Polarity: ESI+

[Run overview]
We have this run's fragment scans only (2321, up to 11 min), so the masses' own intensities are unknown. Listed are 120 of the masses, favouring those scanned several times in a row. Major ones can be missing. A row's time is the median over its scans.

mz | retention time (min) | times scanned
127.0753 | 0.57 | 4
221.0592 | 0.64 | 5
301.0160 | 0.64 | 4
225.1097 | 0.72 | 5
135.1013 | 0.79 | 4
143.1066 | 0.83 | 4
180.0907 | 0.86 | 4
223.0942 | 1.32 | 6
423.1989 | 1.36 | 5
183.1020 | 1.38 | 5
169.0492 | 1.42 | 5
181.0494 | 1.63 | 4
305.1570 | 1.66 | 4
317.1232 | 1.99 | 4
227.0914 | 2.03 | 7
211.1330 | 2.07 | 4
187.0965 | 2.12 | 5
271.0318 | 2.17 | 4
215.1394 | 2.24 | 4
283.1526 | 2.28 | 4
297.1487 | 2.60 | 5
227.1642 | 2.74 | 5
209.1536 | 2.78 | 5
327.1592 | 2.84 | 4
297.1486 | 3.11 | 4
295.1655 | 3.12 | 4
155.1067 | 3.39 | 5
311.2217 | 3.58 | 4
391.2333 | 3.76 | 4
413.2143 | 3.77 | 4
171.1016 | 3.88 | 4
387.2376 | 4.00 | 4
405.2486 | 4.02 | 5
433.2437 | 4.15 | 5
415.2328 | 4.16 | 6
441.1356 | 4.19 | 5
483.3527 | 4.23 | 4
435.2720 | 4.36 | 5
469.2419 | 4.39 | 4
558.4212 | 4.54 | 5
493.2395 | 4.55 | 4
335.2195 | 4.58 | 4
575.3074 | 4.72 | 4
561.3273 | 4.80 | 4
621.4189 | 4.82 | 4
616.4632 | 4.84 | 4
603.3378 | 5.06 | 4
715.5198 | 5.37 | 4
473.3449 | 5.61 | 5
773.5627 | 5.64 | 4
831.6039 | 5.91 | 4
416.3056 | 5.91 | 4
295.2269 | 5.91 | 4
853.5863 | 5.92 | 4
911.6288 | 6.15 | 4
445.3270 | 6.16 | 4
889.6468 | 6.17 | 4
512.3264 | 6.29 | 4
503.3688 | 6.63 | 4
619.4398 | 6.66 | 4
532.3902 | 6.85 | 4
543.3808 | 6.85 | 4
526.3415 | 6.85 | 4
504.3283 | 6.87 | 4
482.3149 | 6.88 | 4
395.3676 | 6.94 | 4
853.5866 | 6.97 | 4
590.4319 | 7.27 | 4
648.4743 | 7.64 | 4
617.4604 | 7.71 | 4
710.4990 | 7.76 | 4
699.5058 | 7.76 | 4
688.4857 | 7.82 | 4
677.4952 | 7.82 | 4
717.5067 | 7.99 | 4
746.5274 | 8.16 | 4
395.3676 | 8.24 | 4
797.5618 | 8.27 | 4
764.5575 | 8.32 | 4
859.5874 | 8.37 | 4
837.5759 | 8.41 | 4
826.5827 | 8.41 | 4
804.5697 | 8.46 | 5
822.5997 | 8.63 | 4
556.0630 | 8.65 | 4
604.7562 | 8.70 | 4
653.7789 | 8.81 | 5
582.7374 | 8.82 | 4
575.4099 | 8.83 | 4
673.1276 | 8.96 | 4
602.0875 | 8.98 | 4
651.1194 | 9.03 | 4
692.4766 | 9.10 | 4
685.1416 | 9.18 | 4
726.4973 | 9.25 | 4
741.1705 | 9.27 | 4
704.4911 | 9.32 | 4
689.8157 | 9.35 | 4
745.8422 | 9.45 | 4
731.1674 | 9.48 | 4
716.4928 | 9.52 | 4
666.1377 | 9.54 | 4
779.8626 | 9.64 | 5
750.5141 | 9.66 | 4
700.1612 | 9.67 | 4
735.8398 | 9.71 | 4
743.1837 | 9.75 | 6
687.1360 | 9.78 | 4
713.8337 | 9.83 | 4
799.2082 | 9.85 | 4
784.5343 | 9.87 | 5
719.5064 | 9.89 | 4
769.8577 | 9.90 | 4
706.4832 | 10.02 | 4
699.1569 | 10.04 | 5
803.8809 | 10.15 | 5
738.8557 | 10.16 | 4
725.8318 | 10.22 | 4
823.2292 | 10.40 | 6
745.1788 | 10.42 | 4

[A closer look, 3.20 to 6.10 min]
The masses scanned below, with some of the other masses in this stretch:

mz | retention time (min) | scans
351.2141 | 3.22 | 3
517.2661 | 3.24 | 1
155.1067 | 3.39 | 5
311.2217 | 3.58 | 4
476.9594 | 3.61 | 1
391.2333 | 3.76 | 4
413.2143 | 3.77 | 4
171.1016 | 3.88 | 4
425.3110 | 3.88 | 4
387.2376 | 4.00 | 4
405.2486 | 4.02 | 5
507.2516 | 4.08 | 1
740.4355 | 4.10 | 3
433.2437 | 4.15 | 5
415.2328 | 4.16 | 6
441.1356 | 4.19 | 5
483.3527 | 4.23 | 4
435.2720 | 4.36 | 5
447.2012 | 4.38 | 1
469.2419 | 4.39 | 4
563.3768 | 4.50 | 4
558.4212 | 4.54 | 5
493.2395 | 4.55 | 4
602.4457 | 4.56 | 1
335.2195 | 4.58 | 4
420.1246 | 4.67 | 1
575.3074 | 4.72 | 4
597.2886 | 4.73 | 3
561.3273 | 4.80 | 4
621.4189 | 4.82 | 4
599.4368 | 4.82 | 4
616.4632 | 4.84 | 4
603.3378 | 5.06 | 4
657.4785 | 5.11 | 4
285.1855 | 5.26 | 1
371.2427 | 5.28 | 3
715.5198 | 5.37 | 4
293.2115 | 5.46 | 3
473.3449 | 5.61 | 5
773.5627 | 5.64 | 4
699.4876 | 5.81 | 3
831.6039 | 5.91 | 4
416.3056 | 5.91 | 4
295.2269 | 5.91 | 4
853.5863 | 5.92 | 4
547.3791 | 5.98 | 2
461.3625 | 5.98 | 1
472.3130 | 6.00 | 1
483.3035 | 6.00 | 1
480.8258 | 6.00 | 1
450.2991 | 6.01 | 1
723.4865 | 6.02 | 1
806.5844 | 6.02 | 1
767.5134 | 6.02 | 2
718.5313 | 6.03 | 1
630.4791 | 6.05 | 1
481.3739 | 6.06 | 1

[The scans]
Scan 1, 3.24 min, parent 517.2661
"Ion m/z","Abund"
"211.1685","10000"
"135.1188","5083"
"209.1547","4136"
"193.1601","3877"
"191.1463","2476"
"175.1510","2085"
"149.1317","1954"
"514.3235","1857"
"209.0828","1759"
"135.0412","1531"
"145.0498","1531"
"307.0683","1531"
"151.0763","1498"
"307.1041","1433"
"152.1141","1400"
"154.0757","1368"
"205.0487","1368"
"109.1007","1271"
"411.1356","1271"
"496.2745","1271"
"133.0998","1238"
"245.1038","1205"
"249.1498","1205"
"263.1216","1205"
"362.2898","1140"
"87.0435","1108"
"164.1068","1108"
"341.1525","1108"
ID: Precursor loses C12H20O10 to 193.1601. By mass alone: 164.1068 C10H14NO+, 149.1317 C11H17+, 109.1007 C8H13+, 87.0435 C4H7O2+.

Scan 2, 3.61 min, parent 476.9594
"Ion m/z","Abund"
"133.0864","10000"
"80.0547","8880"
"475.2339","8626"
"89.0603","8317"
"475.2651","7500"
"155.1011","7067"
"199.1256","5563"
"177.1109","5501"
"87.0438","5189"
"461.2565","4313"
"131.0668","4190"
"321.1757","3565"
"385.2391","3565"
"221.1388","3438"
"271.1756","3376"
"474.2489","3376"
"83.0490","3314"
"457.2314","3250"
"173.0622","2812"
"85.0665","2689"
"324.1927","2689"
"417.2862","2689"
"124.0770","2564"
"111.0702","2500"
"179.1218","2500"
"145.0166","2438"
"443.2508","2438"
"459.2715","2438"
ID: By mass alone: 133.0864 C6H13O3+, 87.0438 C4H7O2+, 83.0490 C5H7O+.

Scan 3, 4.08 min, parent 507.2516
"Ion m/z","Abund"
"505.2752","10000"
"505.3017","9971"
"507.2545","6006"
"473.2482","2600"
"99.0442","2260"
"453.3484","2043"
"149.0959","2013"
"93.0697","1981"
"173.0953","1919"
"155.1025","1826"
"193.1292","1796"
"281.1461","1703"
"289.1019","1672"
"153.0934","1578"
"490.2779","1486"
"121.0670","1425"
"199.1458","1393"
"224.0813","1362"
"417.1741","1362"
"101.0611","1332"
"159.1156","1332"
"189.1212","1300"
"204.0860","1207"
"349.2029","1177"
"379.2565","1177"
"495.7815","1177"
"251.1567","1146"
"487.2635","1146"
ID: By mass alone: 149.0959 C10H13O+, 99.0442 C5H7O2+, 93.0697 C7H9+.

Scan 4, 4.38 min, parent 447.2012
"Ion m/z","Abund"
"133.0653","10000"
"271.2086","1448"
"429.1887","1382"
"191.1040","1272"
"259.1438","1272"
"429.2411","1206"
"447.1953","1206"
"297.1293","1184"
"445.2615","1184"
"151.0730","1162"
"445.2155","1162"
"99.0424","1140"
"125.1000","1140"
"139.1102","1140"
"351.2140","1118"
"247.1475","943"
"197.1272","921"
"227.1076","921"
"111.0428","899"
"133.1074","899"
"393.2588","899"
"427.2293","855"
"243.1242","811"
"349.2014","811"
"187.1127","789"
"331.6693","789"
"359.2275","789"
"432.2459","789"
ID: Ion C25H27N4O4+, likely [M+H]+ of C25H26N4O4; structure open. This scan alone may not settle the call.
Annotated peaks: 133.0653: C9H9O+; 133.1074: C4H13N4O+; 151.0730: C7H9N3O+•; 243.1242: C13H15N4O+; 247.1475: C19H19+; 259.1438: C15H19N2O2+ loss of C10H8N2O2; 349.2014: C21H25N4O+ loss of C4H2O3

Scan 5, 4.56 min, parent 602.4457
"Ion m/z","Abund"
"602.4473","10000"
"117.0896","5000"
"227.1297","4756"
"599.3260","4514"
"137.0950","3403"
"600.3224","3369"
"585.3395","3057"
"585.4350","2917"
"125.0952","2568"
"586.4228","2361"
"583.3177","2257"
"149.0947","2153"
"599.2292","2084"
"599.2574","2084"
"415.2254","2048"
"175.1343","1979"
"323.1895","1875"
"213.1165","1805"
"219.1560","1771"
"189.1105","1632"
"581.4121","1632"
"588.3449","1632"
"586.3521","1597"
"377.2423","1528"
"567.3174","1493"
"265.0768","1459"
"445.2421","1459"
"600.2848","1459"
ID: Unassigned.

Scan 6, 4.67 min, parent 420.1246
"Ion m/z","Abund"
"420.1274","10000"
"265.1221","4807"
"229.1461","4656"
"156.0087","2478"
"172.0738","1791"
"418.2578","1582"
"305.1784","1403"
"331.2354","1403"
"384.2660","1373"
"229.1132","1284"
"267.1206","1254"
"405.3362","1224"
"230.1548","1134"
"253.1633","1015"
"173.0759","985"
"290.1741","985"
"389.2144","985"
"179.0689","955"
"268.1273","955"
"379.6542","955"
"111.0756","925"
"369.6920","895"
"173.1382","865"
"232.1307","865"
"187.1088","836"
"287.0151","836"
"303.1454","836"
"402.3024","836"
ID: Unassigned.

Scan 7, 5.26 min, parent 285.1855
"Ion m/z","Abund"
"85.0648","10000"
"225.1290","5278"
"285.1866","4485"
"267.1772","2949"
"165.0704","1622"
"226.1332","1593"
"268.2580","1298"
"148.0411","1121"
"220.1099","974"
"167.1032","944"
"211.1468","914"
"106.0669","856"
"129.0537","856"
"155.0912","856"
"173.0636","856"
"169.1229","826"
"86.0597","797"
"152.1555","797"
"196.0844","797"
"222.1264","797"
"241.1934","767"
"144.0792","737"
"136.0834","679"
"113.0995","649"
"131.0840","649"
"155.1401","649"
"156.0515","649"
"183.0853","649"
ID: Best ion formula, uncertain: C19H25O2+.

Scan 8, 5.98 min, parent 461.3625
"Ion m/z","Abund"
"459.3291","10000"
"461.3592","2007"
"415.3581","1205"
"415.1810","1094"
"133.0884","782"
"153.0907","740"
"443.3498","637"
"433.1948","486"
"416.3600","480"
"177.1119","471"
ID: Best ion formula, uncertain: C29H49O4+. The call may need more than this one scan. Some main peaks are unassigned, so the spectrum may be mixed.

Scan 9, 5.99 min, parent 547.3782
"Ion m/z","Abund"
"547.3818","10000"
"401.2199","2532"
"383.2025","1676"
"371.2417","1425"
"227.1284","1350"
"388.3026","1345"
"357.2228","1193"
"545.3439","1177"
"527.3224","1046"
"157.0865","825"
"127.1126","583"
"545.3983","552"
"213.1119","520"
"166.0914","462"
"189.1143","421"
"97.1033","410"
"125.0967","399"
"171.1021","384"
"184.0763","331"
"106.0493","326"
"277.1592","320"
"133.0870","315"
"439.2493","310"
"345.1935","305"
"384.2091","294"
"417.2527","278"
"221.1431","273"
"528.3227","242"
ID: By mass alone: 106.0493 C3H8NO3+.

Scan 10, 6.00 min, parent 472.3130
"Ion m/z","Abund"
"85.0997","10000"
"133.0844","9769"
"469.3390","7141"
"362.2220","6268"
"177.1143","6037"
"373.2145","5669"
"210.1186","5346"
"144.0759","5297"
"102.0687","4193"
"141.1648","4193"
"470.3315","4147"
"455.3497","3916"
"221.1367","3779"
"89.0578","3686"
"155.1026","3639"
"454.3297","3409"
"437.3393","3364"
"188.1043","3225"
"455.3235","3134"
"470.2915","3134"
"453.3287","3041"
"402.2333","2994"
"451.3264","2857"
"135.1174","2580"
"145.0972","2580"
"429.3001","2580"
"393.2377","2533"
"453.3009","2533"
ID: By mass alone: 145.0972 C6H13N2O2+.

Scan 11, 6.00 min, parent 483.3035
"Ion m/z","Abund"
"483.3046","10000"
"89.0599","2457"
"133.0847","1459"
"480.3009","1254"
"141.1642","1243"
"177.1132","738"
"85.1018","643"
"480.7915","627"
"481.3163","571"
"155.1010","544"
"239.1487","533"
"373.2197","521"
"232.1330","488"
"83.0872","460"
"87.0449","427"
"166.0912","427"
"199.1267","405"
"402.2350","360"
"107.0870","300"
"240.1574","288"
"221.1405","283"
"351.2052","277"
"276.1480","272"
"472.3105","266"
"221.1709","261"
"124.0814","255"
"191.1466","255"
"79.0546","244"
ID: By mass alone: 141.1642 C10H21+, 89.0599 C4H9O2+, 79.0546 C6H7+.

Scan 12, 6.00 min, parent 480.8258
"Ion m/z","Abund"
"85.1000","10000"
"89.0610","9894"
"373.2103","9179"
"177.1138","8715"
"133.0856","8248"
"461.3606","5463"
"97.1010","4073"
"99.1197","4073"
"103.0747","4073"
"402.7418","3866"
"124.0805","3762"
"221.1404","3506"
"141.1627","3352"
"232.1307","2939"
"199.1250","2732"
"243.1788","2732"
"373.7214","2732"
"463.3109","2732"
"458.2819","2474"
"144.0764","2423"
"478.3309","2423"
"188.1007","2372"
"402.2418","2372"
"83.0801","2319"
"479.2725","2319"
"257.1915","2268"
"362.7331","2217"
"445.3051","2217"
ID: By mass alone: 144.0764 C5H10N3O2+, 133.0856 C6H13O3+, 97.1010 C7H13+.

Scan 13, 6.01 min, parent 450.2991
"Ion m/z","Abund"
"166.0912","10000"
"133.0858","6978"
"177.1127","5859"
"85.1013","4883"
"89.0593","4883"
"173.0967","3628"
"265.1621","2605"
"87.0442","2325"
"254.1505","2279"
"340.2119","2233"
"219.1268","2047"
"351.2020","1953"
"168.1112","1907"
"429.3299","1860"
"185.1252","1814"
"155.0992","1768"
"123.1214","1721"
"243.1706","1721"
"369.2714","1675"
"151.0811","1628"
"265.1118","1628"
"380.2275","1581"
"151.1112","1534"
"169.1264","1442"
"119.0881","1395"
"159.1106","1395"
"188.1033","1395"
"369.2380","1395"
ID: By mass alone: 133.0858 C6H13O3+, 89.0593 C4H9O2+, 87.0442 C4H7O2+, 85.1013 C6H13+.

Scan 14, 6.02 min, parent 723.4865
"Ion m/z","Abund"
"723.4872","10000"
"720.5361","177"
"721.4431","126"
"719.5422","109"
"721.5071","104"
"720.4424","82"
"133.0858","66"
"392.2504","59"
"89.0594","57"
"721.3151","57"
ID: Composition C35H72NaO13+; not identified further. Another ion of the same compound would help confirm this.

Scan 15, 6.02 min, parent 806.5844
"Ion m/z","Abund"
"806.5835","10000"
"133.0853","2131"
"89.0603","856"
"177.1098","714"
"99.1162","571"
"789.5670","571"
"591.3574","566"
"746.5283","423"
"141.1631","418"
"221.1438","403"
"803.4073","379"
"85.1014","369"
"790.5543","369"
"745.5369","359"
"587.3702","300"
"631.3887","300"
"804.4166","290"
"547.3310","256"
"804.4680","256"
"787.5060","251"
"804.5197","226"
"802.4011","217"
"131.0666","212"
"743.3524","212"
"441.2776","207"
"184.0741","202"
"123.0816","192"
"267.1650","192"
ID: By mass alone: 141.1631 C10H21+, 99.1162 C7H15+, 85.1014 C6H13+.

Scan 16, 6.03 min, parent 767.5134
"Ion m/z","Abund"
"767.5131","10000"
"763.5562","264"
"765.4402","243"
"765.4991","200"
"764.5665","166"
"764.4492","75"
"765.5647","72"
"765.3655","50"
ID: Best ion formula, uncertain: C37H76NaO14+. Another ion of the same compound would help confirm this.

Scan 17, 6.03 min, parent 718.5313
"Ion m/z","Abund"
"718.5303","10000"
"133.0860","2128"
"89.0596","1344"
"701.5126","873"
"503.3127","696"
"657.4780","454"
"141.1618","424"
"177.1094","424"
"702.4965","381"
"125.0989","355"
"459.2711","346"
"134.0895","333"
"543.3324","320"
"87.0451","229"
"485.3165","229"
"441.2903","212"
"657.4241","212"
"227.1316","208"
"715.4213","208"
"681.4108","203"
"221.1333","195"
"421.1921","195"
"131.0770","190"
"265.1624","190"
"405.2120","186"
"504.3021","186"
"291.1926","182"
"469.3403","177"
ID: Ion C35H76NO13+, likely [M+NH4]+ of C35H72O13; structure open.
Annotated peaks: 89.0596: C4H9O2+; 133.0860: C6H13O3+; 421.1921: C15H33O13+; 504.3021: C21H46NO12+; 657.4780: C33H69O12+ loss of C2H7NO; 702.4965: C34H72NO13+ loss of CH4; 718.5303: C35H76NO13+ precursor
Structure candidates for C35H72O13 [M+NH4]+, most likely first: CCCCCCCCCCCOCCOCCOCCOCCOCCOCCOCCOCCOCCOCCOCCOCCO, p=21%; not listed, p=79%

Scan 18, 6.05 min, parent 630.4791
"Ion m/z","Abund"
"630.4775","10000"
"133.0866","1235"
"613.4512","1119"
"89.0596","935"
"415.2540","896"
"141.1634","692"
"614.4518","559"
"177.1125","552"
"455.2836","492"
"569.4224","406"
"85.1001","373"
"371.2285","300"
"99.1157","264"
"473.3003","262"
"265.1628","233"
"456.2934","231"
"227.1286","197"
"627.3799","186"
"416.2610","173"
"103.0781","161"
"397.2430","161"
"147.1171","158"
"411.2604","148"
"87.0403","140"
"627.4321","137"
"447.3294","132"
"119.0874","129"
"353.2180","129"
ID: Ion C31H68NO11+, likely [M+NH4]+ of C31H64O11; structure open. Class: Organooxygen compounds.
Annotated peaks: 85.1001: C6H13+; 89.0596: C4H9O2+; 133.0866: C6H13O3+; 141.1634: C10H21+; 147.1171: C11H15+; 177.1125: C8H17O4+; 371.2285: C16H35O9+; 415.2540: C18H39O10+; 613.4512: C31H65O11+ loss of NH3; 630.4775: C31H68NO11+ precursor
Structure candidates for C31H64O11 [M+NH4]+, most likely first: CCCCCCCCCCOCC(C)OCCOCCOCCOCCOCCOCCOCCOCCOCCO (in silico), p=11%; not listed, p=89%

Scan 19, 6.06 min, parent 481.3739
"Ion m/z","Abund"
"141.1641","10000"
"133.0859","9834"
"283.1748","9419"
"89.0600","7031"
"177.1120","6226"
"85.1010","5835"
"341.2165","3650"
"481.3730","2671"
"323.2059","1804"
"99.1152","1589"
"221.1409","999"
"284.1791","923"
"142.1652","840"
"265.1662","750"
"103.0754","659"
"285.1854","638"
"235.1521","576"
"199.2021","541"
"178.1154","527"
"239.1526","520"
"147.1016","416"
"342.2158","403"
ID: Best ion formula, uncertain: C25H53O8+.
Annotated peaks: 85.1010: C6H13+; 89.0600: C4H9O2+; 103.0754: C5H11O2+; 133.0859: C6H13O3+; 141.1641: C10H21+; 147.1016: C7H15O3+; 177.1120: C8H17O4+; 283.1748: C12H27O7+ loss of C13H26O; 323.2059: C15H31O7+ loss of C10H22O; 341.2165: C15H33O8+ loss of C10H20; 481.3730: C25H53O8+ precursor
Structure candidates for C25H52O8 [M+H]+, most likely first: CCCCCCCCCCOCC(C)OCCOCCOCCOCCOCCOCCO, p=14%; not listed, p=86%

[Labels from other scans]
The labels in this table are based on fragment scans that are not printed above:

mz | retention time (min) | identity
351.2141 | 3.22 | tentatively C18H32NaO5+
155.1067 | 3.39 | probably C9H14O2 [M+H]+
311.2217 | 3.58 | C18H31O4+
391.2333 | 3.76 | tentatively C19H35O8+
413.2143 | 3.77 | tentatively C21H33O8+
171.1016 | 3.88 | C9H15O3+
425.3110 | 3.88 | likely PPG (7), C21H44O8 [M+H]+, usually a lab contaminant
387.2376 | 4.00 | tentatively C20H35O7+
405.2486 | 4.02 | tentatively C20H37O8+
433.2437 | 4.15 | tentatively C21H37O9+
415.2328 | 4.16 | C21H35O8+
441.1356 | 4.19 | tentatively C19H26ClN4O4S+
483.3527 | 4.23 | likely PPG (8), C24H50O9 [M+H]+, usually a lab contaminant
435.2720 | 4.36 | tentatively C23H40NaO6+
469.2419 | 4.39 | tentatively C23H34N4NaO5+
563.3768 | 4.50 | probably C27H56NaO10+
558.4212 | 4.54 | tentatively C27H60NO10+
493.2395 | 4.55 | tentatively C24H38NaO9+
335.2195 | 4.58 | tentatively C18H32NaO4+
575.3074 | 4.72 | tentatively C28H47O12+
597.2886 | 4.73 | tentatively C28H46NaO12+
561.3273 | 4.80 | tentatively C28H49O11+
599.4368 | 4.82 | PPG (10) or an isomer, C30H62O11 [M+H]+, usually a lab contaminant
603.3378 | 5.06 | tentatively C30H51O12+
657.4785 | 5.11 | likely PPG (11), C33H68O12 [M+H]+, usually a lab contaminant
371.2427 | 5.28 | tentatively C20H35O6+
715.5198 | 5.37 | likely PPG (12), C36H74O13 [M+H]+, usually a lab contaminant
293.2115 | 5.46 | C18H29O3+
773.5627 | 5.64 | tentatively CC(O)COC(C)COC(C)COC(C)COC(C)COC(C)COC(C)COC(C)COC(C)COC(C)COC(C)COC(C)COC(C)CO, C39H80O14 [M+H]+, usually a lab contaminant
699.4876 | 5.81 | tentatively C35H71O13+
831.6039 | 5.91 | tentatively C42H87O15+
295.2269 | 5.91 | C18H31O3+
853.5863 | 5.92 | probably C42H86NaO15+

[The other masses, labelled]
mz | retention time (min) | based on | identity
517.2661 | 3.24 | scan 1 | unknown
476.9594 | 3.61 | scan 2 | unknown
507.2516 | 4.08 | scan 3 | unknown
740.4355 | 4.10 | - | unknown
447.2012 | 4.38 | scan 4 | probably C25H26N4O4 [M+H]+
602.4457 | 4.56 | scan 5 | unknown
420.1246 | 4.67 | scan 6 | unknown
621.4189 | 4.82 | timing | probably [M+Na]+ of the molecule that gives 599.4368 (PPG (10) or an isomer), usually a lab contaminant
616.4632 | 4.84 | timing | probably [M+NH4]+ of the molecule that gives 599.4368 (PPG (10) or an isomer), usually a lab contaminant
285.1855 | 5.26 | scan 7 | tentatively C19H25O2+
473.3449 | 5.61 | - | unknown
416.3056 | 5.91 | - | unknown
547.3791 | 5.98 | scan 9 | unknown
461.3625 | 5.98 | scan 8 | tentatively C29H49O4+ (the spectrum may be mixed)
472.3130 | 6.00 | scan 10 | unknown
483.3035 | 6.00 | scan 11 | unknown
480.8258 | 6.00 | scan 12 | unknown
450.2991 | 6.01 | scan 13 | unknown
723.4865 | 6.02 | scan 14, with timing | probably [M+Na]+ of the molecule that gives 718.5313 (C35H72O13)
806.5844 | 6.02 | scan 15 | unknown
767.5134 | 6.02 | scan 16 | tentatively C37H76NaO14+, in a PEG-type series, so probably a contaminant
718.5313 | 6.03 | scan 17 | probably C35H72O13 [M+NH4]+
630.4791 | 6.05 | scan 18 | probably C31H64O11 [M+NH4]+
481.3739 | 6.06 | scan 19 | tentatively C25H53O8+

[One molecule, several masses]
- At 4.82 min, 3 masses probably come from one molecule, PPG (10) or an isomer (C30H62O11), usually a lab contaminant: 599.4368 [M+H]+, 621.4189 [M+Na]+ and 616.4632 [M+NH4]+.
- At 6.03 min, 2 masses probably come from one molecule, C35H72O13: 718.5313 [M+NH4]+ and 723.4865 [M+Na]+.